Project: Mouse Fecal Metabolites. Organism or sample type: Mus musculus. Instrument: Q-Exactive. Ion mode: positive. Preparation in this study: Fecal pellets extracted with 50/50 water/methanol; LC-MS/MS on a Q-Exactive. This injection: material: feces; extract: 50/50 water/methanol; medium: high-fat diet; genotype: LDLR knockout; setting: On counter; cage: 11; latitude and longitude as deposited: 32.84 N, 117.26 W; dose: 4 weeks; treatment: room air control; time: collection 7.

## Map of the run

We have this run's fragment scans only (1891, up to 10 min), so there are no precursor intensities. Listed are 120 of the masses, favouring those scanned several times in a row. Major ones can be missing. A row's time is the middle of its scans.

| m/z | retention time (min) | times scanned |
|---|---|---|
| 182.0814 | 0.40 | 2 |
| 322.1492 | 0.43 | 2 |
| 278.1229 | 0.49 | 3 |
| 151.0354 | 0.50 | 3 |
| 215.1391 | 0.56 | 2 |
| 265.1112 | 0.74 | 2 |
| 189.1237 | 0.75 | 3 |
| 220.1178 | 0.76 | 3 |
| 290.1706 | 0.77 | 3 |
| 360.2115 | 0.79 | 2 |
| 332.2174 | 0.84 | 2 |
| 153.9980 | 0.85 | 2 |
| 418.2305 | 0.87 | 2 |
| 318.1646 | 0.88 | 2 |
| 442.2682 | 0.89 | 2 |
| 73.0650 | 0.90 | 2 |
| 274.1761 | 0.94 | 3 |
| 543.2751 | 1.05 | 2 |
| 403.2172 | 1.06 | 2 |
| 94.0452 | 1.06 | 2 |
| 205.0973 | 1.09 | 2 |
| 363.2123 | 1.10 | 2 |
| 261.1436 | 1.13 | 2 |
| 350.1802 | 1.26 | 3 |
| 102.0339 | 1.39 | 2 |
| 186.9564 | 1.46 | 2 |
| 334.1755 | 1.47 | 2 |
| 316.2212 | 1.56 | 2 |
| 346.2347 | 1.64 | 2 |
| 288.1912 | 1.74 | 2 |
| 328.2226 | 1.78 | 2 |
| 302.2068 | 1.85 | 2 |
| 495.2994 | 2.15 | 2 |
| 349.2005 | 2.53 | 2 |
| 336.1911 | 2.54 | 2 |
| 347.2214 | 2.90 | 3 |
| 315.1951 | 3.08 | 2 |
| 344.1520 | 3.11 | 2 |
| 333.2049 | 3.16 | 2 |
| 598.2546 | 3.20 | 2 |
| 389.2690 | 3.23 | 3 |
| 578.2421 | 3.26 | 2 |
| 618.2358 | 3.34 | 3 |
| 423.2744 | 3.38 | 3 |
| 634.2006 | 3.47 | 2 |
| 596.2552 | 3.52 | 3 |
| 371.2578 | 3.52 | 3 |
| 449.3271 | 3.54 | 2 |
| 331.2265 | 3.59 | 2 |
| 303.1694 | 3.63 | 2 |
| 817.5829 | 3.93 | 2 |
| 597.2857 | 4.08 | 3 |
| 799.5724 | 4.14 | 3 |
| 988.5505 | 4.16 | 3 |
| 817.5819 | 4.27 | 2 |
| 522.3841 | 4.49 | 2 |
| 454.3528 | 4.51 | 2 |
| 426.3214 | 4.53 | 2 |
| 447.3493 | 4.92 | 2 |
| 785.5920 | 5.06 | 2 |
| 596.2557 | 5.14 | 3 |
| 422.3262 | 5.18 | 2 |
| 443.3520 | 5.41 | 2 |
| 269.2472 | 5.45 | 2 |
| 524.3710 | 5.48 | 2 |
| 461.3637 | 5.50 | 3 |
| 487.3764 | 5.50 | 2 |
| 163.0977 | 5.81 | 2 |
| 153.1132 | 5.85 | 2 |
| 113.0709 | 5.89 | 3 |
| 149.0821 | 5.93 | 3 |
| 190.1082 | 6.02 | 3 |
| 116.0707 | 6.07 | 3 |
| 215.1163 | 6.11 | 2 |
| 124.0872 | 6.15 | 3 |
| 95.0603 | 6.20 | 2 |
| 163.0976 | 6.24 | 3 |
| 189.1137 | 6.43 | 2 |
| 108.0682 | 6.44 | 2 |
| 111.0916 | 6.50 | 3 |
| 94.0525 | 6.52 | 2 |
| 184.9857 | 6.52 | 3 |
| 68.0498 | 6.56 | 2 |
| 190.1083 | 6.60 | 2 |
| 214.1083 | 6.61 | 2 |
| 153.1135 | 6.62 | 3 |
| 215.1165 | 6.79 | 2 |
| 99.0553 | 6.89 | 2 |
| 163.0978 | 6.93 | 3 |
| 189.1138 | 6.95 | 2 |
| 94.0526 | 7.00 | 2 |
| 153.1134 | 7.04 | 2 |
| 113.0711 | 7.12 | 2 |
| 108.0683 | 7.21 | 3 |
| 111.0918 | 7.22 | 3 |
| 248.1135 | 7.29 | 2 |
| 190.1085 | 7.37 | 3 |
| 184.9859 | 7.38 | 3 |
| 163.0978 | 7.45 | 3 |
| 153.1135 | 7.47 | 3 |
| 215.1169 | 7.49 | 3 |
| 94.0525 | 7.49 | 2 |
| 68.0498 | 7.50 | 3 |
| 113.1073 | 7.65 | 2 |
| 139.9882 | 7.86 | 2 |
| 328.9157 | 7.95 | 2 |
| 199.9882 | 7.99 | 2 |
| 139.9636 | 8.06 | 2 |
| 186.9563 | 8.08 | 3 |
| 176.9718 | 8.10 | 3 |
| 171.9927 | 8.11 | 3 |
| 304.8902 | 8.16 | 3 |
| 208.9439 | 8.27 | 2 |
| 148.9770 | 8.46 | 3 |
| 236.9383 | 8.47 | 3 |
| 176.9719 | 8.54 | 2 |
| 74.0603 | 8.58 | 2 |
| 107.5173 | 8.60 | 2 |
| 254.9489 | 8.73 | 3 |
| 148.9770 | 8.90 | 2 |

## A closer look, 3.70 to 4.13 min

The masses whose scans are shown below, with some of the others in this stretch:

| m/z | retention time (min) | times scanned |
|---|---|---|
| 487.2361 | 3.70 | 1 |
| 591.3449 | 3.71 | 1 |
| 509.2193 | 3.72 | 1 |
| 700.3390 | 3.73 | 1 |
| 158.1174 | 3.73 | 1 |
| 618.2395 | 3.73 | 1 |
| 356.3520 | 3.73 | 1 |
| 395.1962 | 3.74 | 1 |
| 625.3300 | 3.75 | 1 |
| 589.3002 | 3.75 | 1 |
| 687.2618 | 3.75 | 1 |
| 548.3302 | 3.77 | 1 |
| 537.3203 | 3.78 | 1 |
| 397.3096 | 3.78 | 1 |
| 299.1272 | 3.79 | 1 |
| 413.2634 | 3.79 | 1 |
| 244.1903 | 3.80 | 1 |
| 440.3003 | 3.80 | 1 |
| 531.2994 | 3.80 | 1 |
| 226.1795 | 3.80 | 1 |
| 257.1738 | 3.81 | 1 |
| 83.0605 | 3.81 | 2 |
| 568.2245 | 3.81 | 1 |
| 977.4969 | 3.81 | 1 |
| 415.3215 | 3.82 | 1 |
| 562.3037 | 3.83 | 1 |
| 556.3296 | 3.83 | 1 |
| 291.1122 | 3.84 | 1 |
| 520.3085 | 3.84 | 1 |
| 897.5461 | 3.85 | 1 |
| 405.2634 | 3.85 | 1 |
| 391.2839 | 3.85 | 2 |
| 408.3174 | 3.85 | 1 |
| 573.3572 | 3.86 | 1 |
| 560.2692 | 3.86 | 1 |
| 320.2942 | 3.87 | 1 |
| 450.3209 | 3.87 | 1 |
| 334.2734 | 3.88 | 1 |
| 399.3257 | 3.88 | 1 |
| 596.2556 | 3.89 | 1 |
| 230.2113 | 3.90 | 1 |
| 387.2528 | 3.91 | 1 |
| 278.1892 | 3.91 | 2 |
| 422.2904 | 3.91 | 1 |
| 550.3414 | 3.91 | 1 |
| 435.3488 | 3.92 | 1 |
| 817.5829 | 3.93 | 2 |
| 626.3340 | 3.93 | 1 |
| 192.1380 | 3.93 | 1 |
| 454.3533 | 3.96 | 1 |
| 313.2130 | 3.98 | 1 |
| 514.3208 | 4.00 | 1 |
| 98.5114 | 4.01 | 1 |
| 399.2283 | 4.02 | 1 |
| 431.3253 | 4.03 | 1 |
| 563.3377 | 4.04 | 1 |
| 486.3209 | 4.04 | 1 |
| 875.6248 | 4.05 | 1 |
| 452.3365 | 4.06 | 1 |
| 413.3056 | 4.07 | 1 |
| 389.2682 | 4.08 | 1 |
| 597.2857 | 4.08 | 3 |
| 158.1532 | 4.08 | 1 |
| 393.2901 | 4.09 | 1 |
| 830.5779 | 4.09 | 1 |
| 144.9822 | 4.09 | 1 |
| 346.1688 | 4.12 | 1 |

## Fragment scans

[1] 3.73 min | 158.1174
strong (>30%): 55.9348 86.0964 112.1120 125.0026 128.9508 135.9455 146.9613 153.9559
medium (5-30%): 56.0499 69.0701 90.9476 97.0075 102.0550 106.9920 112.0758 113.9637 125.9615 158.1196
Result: C8H16NO2+; most likely C8H15NO2 as [M+H]+. No structure assigned. Some main peaks are unassigned, so the spectrum may be mixed.

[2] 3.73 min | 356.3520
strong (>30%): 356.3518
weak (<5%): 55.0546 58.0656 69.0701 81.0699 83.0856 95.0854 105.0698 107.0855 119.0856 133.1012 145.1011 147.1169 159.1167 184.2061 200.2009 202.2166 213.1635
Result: Tentative composition C22H46NO2+. (p = 0.71).
Fragment ions:
  m/z 356.3518 C22H46NO2+ precursor
  m/z 202.2166 C12H28NO+
  m/z 200.2009 C12H26NO+
  m/z 184.2061 C12H26N+
  m/z 147.1169 C11H15+
  m/z 133.1012 C10H13+
  m/z 119.0856 C9H11+
  m/z 107.0855 C8H11+
  m/z 105.0698 C8H9+
  m/z 95.0854 C7H11+
  m/z 83.0856 C6H11+
  m/z 81.0699 C6H9+
  m/z 69.0701 C5H9+
  m/z 58.0656 C3H8N+
  m/z 55.0546 C4H7+

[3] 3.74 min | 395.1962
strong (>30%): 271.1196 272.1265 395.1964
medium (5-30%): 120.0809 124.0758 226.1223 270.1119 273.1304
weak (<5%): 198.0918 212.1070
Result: Tentative composition C23H27N2O4+. (p = 0.81).
Fragment ions:
  m/z 395.1964 C23H27N2O4+ precursor
  m/z 272.1265 C16H18NO3+
  m/z 271.1196 C16H17NO3+•
  m/z 270.1119 C16H16NO3+
  m/z 226.1223 C15H16NO+
  m/z 212.1070 C14H14NO+
  m/z 198.0918 C13H12NO+
  m/z 124.0758 C7H10NO+
  m/z 120.0809 C8H10N+

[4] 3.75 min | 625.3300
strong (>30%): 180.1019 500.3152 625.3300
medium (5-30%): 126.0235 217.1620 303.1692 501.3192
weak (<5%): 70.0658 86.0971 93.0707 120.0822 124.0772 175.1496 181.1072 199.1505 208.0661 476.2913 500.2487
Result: Fragments with one fitting formula: 93.0707 C7H9+, 86.0971 C5H12N+, 70.0658 C4H8N+.

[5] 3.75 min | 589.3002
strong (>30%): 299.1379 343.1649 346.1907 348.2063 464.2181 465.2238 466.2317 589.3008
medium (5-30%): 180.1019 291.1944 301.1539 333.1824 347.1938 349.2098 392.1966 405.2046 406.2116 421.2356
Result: C33H41N4O6+; most likely C33H40N4O6 as [M+H]+. No structure assigned. (p = 0.85). Class: Tetrapyrroles and derivatives.
Structure candidates for C33H40N4O6 [M+H]+, most likely first:
  CC=C1C(=CC2=NC(=Cc3[nH]c(CC4NC(=O)C(CC)=C4C)c(C)c3CCC(=O)O)C(CCC(=O)O)=C2C)NC(=O)C1C (in silico) (0.13)
  other (0.87)
Fragment ions:
  m/z 589.3008 C33H41N4O6+ precursor
  m/z 466.2317 C26H32N3O5+
  m/z 465.2238 C28H33O6+
  m/z 464.2181 C26H30N3O5+
  m/z 406.2116 C24H28N3O3+
  m/z 392.1966 C23H26N3O3+
  m/z 348.2063 C22H26N3O+
  m/z 346.1907 C22H24N3O+
  m/z 343.1649 C19H23N2O4+
  m/z 333.1824 C18H25N2O4+
  m/z 301.1539 C17H21N2O3+
  m/z 299.1379 C17H19N2O3+
  m/z 291.1944 C18H27O3+
  m/z 180.1019 C10H14NO2+

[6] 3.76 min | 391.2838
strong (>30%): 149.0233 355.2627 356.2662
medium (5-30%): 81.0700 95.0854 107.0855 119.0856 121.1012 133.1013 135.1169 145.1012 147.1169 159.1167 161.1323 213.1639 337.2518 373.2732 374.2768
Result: Likely 12-Ketolithocholic acid, CC(CCC(=O)O)C1CCC2C3CCC4CC(O)CCC4(C)C3CC(=O)C12C or a close isomer (C24H38O4, [M+H]+). (p = 0.73). Class: Steroids and steroid derivatives.
Structure candidates for C24H38O4 [M+H]+, most likely first:
  12-Ketolithocholic acid, CC(CCC(=O)O)C1CCC2C3CCC4CC(O)CCC4(C)C3CC(=O)C12C (0.28)
  3beta-Hydroxy-11-oxo-5beta-cholan-24-oic Acid, CC(CCC(=O)O)C1CCC2C3CCC4CC(O)CCC4(C)C3C(=O)CC12C (0.12)
  3alpha,7beta-Dihydroxy-5beta-chol-22-en-24-oic Acid, CC(C=CC(=O)O)C1CCC2C3C(O)CC4CC(O)CCC4(C)C3CCC12C (0.06)
  7beta-Hydroxy-12-oxo-5beta-cholan-24-oic Acid, CC(CCC(=O)O)C1CCC2C3C(O)CC4CCCCC4(C)C3CC(=O)C12C (0.05)
  other (0.49)
Fragment ions:
  m/z 373.2732 C24H37O3+
  m/z 355.2627 C24H35O2+
  m/z 337.2518 C24H33O+
  m/z 213.1639 C16H21+
  m/z 161.1323 C12H17+
  m/z 159.1167 C12H15+
  m/z 149.0233 C8H5O3+
  m/z 147.1169 C11H15+
  m/z 145.1012 C11H13+
  m/z 135.1169 C10H15+
  m/z 133.1013 C10H13+
  m/z 121.1012 C9H13+
  m/z 119.0856 C9H11+
  m/z 107.0855 C8H11+
  m/z 95.0854 C7H11+
  m/z 81.0700 C6H9+

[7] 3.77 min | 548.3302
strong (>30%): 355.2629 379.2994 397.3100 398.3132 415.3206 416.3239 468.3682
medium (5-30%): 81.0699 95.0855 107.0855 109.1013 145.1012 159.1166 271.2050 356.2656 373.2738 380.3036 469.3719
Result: Tentative composition C27H50NO8S+.

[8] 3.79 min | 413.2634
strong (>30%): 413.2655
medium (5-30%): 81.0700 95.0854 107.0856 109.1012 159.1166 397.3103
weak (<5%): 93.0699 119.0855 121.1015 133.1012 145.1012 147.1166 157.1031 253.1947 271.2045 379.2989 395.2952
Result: C24H38NaO4+; most likely C24H38O4 as [M+Na]+. No structure assigned. (p = 0.84). Class: Steroids and steroid derivatives.
Structure candidates for C24H38O4 [M+Na]+, most likely first:
  Apocholic acid, CC(CCC(=O)O)C1CCC2=C3CCC4CC(O)CCC4(C)C3CC(O)C21C (0.18)
  CC(CCC(=O)O)C1CCC2C3CC(=O)C4CC(O)CCC4(C)C3CCC12C (0.10)
  3a,7k-chenodeoxy-cholic-acid, CC(CCC(=O)O)C1CCC2C3C(=O)CC4CC(O)CCC4(C)C3CCC12C (0.08)
  3beta-Hydroxy-11-oxo-5beta-cholan-24-oic Acid, CC(CCC(=O)O)C1CCC2C3CCC4CC(O)CCC4(C)C3C(=O)CC12C (0.03)
  other (0.61)
Fragment ions:
  m/z 413.2655 C24H38NaO4+ precursor
  m/z 159.1166 C12H15+
  m/z 147.1166 C11H15+
  m/z 145.1012 C11H13+
  m/z 133.1012 C10H13+
  m/z 121.1015 C9H13+
  m/z 119.0855 C9H11+
  m/z 109.1012 C8H13+
  m/z 107.0856 C8H11+
  m/z 95.0854 C7H11+
  m/z 93.0699 C7H9+
  m/z 81.0700 C6H9+

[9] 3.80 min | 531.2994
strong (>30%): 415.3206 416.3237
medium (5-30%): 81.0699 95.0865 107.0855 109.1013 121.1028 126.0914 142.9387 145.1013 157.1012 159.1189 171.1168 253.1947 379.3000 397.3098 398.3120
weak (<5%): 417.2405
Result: Tentative composition C27H47O8S+. This ion alone may not settle the call.

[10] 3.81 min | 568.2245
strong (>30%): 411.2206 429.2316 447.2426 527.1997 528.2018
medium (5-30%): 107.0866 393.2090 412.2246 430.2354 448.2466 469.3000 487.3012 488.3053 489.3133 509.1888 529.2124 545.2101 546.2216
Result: Fragments with one fitting formula: 107.0866 C8H11+.

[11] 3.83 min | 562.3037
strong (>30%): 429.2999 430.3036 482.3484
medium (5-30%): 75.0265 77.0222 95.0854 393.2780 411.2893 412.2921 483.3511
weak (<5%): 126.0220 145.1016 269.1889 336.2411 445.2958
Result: Tentative composition C27H48NO9S+. This scan alone may not settle the call.

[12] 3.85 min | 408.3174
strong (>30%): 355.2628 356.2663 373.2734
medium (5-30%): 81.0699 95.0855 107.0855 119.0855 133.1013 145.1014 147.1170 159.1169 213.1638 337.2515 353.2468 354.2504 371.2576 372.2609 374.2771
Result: Fragments with one fitting formula: 159.1169 C12H15+, 147.1170 C11H15+, 145.1014 C11H13+, 133.1013 C10H13+, 119.0855 C9H11+, 107.0855 C8H11+, 95.0855 C7H11+, 81.0699 C6H9+.

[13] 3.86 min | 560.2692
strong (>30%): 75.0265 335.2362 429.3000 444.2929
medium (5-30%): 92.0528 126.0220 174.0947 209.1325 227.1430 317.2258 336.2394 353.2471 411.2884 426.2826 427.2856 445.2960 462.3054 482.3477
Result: C27H46NO7S2+; most likely C27H45NO7S2 as [M+H]+. No structure assigned. (p = 0.80).
Structure candidates for C27H45NO7S2 [M+H]+, most likely first:
  CSCCNC(=O)CCC(C)C1CCC2C3C(=O)CC4CC(OS(=O)(=O)O)CCC4(C)C3CC(O)C12C (in silico) (0.15)
  other (0.85)
Fragment ions:
  m/z 462.3054 C27H44NO3S+
  m/z 444.2929 C23H42NO7+
  m/z 426.2826 C23H40NO6+
  m/z 353.2471 C24H33O2+
  m/z 335.2362 C24H31O+
  m/z 317.2258 C24H29+
  m/z 227.1430 C16H19O+
  m/z 209.1325 C16H17+
  m/z 174.0947 C8H16NOS+
  m/z 126.0220 C2H8NO3S+
  m/z 92.0528 C3H10NS+
  m/z 75.0265 C3H7S+

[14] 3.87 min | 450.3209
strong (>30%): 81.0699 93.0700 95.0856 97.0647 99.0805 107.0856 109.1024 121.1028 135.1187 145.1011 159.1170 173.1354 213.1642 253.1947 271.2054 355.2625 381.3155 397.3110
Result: The ion is C26H44NO5+.

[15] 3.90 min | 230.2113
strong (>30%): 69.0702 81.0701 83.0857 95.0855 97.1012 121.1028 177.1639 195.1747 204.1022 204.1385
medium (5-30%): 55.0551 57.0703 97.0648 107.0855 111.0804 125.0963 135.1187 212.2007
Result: C13H28NO2+; most likely C13H27NO2 as [M+H]+. No structure assigned. (p = 0.80). Class: Fatty Acyls.
Structure candidates for C13H27NO2 [M+H]+, most likely first:
  NC(=O)CCCCCCCCCCCCO (in silico) (0.07)
  13-amino-tridecanoic acid, NCCCCCCCCCCCCC(=O)O (0.05)
  12-aminotridecanoic acid, CC(N)CCCCCCCCCCC(=O)O (0.05)
  other (0.83)
Fragment ions:
  m/z 212.2007 C13H26NO+
  m/z 195.1747 C13H23O+
  m/z 177.1639 C13H21+
  m/z 125.0963 C8H13O+
  m/z 111.0804 C7H11O+
  m/z 107.0855 C8H11+
  m/z 97.1012 C7H13+
  m/z 97.0648 C6H9O+
  m/z 95.0855 C7H11+
  m/z 83.0857 C6H11+
  m/z 81.0701 C6H9+
  m/z 69.0702 C5H9+
  m/z 57.0703 C4H9+
  m/z 55.0551 C4H7+

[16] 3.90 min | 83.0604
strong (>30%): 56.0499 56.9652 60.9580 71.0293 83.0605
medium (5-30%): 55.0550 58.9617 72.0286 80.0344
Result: The ion is C4H7N2+. This scan alone may not settle the call. Some main peaks are unassigned, so the spectrum may be mixed.

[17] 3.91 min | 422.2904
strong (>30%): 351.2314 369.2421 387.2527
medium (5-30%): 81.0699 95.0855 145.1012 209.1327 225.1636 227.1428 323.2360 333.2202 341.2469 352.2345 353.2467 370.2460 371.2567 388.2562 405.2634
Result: [M+NH4]+ of C24H36O5; a weak lead is 3a-7,12-diketo-cholanic-acid, CC(CCC(=O)O)C1CCC2C3C(=O)CC4CC(O)CCC4(C)C3CC(=O)C12C or something close to it. (p = 0.66). Class: Steroids and steroid derivatives.
Structure candidates for C24H36O5 [M+NH4]+, most likely first:
  3a-7,12-diketo-cholanic-acid, CC(CCC(=O)O)C1CCC2C3C(=O)CC4CC(O)CCC4(C)C3CC(=O)C12C (0.34)
  3alpha-Hydroxy-1,7-dioxo-5beta-cholan-24-oic Acid, CC(CCC(=O)O)C1CCC2C3C(=O)CC4CC(O)CC(=O)C4(C)C3CCC12C (0.05)
  CC(CCC(=O)O)C1CCC2C3CC(=O)C4CC(=O)CCC4(C)C3CC(O)C12C (0.03)
  other (0.58)
Fragment ions:
  m/z 405.2634 C24H37O5+
  m/z 387.2527 C24H35O4+
  m/z 369.2421 C24H33O3+
  m/z 351.2314 C24H31O2+
  m/z 341.2469 C23H33O2+
  m/z 333.2202 C24H29O+
  m/z 323.2360 C23H31O+
  m/z 227.1428 C16H19O+
  m/z 225.1636 C17H21+
  m/z 209.1327 C16H17+
  m/z 145.1012 C11H13+
  m/z 95.0855 C7H11+
  m/z 81.0699 C6H9+

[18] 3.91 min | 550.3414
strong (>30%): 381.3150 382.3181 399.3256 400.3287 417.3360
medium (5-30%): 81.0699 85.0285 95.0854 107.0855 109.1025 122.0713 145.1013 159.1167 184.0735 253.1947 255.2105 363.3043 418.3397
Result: C27H52NO8S+; most likely C27H48O8S as [M+NH4]+. No structure assigned.

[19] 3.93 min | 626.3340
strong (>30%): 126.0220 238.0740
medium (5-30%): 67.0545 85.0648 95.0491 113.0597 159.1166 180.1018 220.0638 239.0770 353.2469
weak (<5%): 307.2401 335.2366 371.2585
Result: Tentative composition C30H53NNaO9S+. This ion alone may not settle the call. (p = 0.60).
Fragment ions:
  m/z 238.0740 C8H16NO5S+
  m/z 220.0638 C8H14NO4S+
  m/z 180.1018 C10H14NO2+
  m/z 159.1166 C12H15+
  m/z 126.0220 C2H8NO3S+
  m/z 113.0597 C6H9O2+
  m/z 95.0491 C6H7O+
  m/z 85.0648 C5H9O+
  m/z 67.0545 C5H7+

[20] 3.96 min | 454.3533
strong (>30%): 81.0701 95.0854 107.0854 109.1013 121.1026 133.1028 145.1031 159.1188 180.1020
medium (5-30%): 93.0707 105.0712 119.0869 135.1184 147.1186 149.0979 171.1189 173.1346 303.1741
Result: Tentative composition C26H48NO5+. This scan alone may not settle the call.

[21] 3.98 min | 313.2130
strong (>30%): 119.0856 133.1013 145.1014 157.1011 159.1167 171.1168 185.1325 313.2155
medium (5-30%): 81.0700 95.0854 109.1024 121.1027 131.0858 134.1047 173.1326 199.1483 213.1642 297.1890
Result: Tentative composition C21H29O2+. (p = 0.80).
Fragment ions:
  m/z 313.2155 C21H29O2+ precursor
  m/z 213.1642 C16H21+
  m/z 199.1483 C15H19+
  m/z 185.1325 C14H17+
  m/z 173.1326 C13H17+
  m/z 171.1168 C13H15+
  m/z 159.1167 C12H15+
  m/z 157.1011 C12H13+
  m/z 145.1014 C11H13+
  m/z 133.1013 C10H13+
  m/z 131.0858 C10H11+
  m/z 119.0856 C9H11+
  m/z 109.1024 C8H13+
  m/z 95.0854 C7H11+
  m/z 81.0700 C6H9+

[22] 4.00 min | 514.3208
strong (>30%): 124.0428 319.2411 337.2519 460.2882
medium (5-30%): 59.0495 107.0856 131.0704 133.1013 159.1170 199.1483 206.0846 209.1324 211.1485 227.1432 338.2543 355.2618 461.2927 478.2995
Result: [M+H]+ of C27H47NO6S; a weak lead is CC(CCC(=O)NCCS(C)(=O)=O)C1CCC2C3C(O)CC4CC(O)CCC4(C)C3CC(O)C12C or something close to it. (p = 0.51). Class: Steroids and steroid derivatives.
Structure candidates for C27H47NO6S [M+H]+, most likely first:
  CC(CCC(=O)NCCS(C)(=O)=O)C1CCC2C3C(O)CC4CC(O)CCC4(C)C3CC(O)C12C (0.25)
  CC(CCC(=O)NCCS(C)(=O)=O)C1CCC2C3C(O)C(O)C4CC(O)CCC4(C)C3CCC12C (in silico) (0.06)
  other (0.69)
Fragment ions:
  m/z 478.2995 C27H44NO4S+
  m/z 460.2882 C27H42NO3S+
  m/z 355.2618 C24H35O2+
  m/z 337.2519 C24H33O+
  m/z 319.2411 C24H31+
  m/z 227.1432 C16H19O+
  m/z 211.1485 C16H19+
  m/z 209.1324 C16H17+
  m/z 206.0846 C8H16NO3S+
  m/z 199.1483 C15H19+
  m/z 159.1170 C12H15+
  m/z 133.1013 C10H13+
  m/z 131.0704 C6H11O3+
  m/z 124.0428 C3H10NO2S+
  m/z 107.0856 C8H11+
  m/z 59.0495 C3H7O+

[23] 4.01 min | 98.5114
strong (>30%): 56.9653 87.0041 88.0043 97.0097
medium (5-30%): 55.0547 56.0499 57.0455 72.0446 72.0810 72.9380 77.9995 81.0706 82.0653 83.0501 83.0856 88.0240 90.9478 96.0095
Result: Not annotated.

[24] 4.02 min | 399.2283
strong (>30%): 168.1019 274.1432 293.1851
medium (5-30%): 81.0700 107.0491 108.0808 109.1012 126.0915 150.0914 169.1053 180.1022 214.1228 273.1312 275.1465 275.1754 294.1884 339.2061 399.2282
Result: C23H31N2O4+; most likely C23H30N2O4 as [M+H]+. No structure assigned. (p = 0.82).
Fragment ions:
  m/z 399.2282 C23H31N2O4+ precursor
  m/z 339.2061 C21H27N2O2+
  m/z 293.1851 C16H25N2O3+
  m/z 275.1754 C16H23N2O2+
  m/z 274.1432 C16H20NO3+
  m/z 214.1228 C14H16NO+
  m/z 180.1022 C10H14NO2+
  m/z 168.1019 C9H14NO2+
  m/z 150.0914 C9H12NO+
  m/z 126.0915 C7H12NO+
  m/z 109.1012 C8H13+
  m/z 108.0808 C7H10N+
  m/z 107.0491 C7H7O+
  m/z 81.0700 C6H9+

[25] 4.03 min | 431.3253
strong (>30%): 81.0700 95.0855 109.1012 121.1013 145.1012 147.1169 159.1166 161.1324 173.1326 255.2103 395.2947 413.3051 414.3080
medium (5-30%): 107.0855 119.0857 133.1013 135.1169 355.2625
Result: Tentative composition C26H43N2O3+. This ion alone may not settle the call. (p = 0.78).
Fragment ions:
  m/z 355.2625 C24H35O2+
  m/z 255.2103 C19H27+
  m/z 173.1326 C13H17+
  m/z 161.1324 C12H17+
  m/z 159.1166 C12H15+
  m/z 147.1169 C11H15+
  m/z 145.1012 C11H13+
  m/z 135.1169 C10H15+
  m/z 133.1013 C10H13+
  m/z 121.1013 C9H13+
  m/z 119.0857 C9H11+
  m/z 109.1012 C8H13+
  m/z 107.0855 C8H11+
  m/z 95.0855 C7H11+
  m/z 81.0700 C6H9+

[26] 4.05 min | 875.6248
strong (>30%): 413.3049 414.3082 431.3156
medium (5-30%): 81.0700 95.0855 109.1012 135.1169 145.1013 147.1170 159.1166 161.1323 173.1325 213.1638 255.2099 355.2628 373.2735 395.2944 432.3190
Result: Fragments with one fitting formula: 173.1325 C13H17+, 161.1323 C12H17+, 159.1166 C12H15+, 147.1170 C11H15+, 145.1013 C11H13+, 135.1169 C10H15+, 109.1012 C8H13+, 95.0855 C7H11+, 81.0700 C6H9+.

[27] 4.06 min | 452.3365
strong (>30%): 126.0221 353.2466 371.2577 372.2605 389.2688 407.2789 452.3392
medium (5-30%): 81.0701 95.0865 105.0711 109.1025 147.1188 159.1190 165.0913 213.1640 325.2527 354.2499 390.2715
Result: Tentative composition C26H46NO5+. (p = 0.77).
Fragment ions:
  m/z 452.3392 C26H46NO5+ precursor
  m/z 407.2789 C24H39O5+
  m/z 389.2688 C24H37O4+
  m/z 371.2577 C24H35O3+
  m/z 353.2466 C24H33O2+
  m/z 325.2527 C23H33O+
  m/z 213.1640 C16H21+
  m/z 165.0913 C10H13O2+
  m/z 105.0711 C8H9+
  m/z 95.0865 C7H11+
  m/z 81.0701 C6H9+

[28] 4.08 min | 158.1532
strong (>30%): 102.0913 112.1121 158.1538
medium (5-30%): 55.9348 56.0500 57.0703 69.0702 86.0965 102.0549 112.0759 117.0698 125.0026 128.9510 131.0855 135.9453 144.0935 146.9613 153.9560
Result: C9H20NO+; most likely C9H19NO as [M+H]+. No structure assigned. (p = 0.77).
Fragment ions:
  m/z 158.1538 C9H20NO+ precursor
  m/z 112.1121 C7H14N+
  m/z 102.0913 C5H12NO+
  m/z 86.0965 C5H12N+
  m/z 69.0702 C5H9+
  m/z 57.0703 C4H9+
  m/z 56.0500 C3H6N+

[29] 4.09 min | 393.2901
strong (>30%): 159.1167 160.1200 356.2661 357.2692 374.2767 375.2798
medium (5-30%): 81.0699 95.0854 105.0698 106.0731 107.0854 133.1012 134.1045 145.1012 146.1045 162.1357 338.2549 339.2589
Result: Neutral losses: H2O to 375.2798, 2 H2O to 357.2692, 3 H2O to 339.2589. Fragments with one fitting formula: 159.1167 C12H15+, 145.1012 C11H13+, 133.1012 C10H13+, 107.0854 C8H11+, 105.0698 C8H9+, 95.0854 C7H11+, 81.0699 C6H9+.

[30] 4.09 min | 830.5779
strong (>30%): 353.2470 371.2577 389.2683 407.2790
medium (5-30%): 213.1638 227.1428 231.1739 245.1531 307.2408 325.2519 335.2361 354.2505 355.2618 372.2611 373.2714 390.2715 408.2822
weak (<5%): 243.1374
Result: Likely 3-Dehydrocholic acid, CC(CCC(=O)O)C1CCC2C3C(O)CC4CC(=O)CCC4(C)C3CC(O)C12C or a close isomer (C24H38O5, [2M+NH4]+). (p = 0.77). Class: Steroids and steroid derivatives. This ion alone may not settle the call.
Fragment ions:
  m/z 407.2790 C24H39O5+
  m/z 389.2683 C24H37O4+
  m/z 373.2714 C24H37O3+
  m/z 371.2577 C24H35O3+
  m/z 355.2618 C24H35O2+
  m/z 353.2470 C24H33O2+
  m/z 335.2361 C24H31O+
  m/z 325.2519 C23H33O+
  m/z 307.2408 C23H31+
  m/z 245.1531 C16H21O2+
  m/z 243.1374 C16H19O2+
  m/z 231.1739 C16H23O+
  m/z 227.1428 C16H19O+
  m/z 213.1638 C16H21+

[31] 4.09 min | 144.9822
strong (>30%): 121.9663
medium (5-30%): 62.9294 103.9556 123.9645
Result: Likely inorganic or metal-containing ion. (p = 0.80)

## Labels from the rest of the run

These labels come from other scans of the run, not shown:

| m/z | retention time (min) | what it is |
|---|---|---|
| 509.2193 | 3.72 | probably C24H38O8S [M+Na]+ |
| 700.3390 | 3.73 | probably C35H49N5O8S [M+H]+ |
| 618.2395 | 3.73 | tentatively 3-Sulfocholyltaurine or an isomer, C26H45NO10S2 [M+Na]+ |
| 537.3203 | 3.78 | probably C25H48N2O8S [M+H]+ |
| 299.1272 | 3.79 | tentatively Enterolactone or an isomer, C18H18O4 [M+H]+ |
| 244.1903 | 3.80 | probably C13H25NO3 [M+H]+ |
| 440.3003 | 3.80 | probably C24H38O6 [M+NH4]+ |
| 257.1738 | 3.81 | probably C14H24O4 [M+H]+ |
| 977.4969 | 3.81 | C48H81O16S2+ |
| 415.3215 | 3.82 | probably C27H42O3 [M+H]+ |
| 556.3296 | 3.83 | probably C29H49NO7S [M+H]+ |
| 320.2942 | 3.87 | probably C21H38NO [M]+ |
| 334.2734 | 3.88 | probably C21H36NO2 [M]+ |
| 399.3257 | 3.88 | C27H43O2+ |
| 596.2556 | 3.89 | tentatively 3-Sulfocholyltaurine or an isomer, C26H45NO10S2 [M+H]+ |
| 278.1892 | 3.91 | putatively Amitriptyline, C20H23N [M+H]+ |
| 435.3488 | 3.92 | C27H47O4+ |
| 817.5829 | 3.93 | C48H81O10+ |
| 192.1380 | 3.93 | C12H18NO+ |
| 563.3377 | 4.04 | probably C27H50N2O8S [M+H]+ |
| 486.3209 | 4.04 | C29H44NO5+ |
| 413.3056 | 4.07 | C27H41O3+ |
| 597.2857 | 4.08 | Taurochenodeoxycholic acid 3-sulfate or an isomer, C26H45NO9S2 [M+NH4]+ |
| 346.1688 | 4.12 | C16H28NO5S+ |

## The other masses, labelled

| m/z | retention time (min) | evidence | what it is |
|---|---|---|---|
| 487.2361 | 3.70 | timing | probably [M+H]+ of the molecule that gives 509.2193 (C24H38O8S) |
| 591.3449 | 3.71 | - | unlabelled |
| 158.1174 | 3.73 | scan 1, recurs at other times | probably C8H15NO2 [M+H]+ (the spectrum may be mixed) (perhaps background, or a peak's tail) |
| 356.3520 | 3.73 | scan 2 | tentatively C22H46NO2+ |
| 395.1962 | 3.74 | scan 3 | tentatively C23H27N2O4+ |
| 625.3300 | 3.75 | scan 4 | unlabelled |
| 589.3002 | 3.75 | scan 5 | probably C33H40N4O6 [M+H]+ |
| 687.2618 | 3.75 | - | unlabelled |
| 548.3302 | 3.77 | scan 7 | tentatively C27H50NO8S+ |
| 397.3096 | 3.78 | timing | probably [M+H-H2O]+ of the molecule that gives 415.3215 (C27H42O3) |
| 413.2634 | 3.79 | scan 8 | probably C24H38O4 [M+Na]+ |
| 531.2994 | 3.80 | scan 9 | tentatively C27H47O8S+ |
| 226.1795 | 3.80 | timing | probably [M+H-H2O]+ of the molecule that gives 244.1903 (C13H25NO3) |
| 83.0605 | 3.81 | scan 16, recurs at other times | probably C4H7N2+ (the spectrum may be mixed) (perhaps background, or a peak's tail) |
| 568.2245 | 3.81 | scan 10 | unlabelled |
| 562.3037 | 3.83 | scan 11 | tentatively C27H48NO9S+ |
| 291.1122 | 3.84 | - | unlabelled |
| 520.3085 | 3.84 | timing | probably [M+H-2H2O]+ of the molecule that gives 556.3296 (C29H49NO7S) |
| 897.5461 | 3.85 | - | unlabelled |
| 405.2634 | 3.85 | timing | probably [M+H]+ of the molecule that gives 422.2904 (tentatively 3a-7,12-diketo-cholanic-acid or an isomer) |
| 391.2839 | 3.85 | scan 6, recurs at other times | likely 12-Ketolithocholic acid or an isomer, C24H38O4 [M+H]+ (perhaps background, or a peak's tail) |
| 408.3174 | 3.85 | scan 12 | unlabelled |
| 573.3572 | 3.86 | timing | probably [M+NH4]+ of the molecule that gives 556.3296 (C29H49NO7S) |
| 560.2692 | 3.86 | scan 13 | probably C27H45NO7S2 [M+H]+ |
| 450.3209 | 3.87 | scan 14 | probably C26H44NO5+ |
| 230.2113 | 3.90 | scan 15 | probably C13H27NO2 [M+H]+ |
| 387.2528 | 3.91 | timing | probably [M+H-H2O]+ of the molecule that gives 422.2904 (tentatively 3a-7,12-diketo-cholanic-acid or an isomer) |
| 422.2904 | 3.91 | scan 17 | tentatively 3a-7,12-diketo-cholanic-acid or an isomer, C24H36O5 [M+NH4]+ |
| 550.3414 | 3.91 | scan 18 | probably C27H48O8S [M+NH4]+ |
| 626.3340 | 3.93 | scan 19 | tentatively C30H53NNaO9S+ |
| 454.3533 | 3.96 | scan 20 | tentatively C26H48NO5+ |
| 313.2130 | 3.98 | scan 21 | tentatively C21H29O2+ |
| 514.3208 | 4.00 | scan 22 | tentatively CC(CCC(=O)NCCS(C)(=O)=O)C1CCC2C3C(O)CC4CC(O)CCC4(C)C3CC(O)C12C or an isomer, C27H47NO6S [M+H]+ |
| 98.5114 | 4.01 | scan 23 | unlabelled |
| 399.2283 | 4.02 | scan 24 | probably C23H30N2O4 [M+H]+ |
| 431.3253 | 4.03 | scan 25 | tentatively C26H43N2O3+ |
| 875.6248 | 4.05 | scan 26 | unlabelled |
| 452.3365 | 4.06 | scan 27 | tentatively C26H46NO5+ |
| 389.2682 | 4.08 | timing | probably [M+H-H2O]+ of the molecule that gives 830.5779 (likely 3-Dehydrocholic acid or an isomer) |
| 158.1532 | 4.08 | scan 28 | probably C9H19NO [M+H]+ |
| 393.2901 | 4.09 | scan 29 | unlabelled |
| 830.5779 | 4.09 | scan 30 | likely 3-Dehydrocholic acid or an isomer, C24H38O5 [2M+NH4]+ |
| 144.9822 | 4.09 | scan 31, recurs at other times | probably an inorganic or metal-containing ion (perhaps background, or a peak's tail) |

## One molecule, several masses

- At 3.72 min, 2 masses probably come from one molecule, C24H38O8S: 509.2193 [M+Na]+ and 487.2361 [M+H]+.
- At 3.80 min, 2 masses probably come from one molecule, C13H25NO3: 244.1903 [M+H]+ and 226.1795 [M+H-H2O]+.
- At 3.82 min, 2 masses probably come from one molecule, C27H42O3: 415.3215 [M+H]+ and 397.3096 [M+H-H2O]+.
- At 3.83 min, 3 masses probably come from one molecule, C29H49NO7S: 556.3296 [M+H]+, 573.3572 [M+NH4]+ and 520.3085 [M+H-2H2O]+.
- At 3.91 min, 3 masses probably come from one molecule, tentatively 3a-7,12-diketo-cholanic-acid or an isomer (C24H36O5): 422.2904 [M+NH4]+, 405.2634 [M+H]+ and 387.2528 [M+H-H2O]+.
- At 4.09 min, 2 masses probably come from one molecule, likely 3-Dehydrocholic acid or an isomer (C24H38O5): 830.5779 [2M+NH4]+ and 389.2682 [M+H-H2O]+.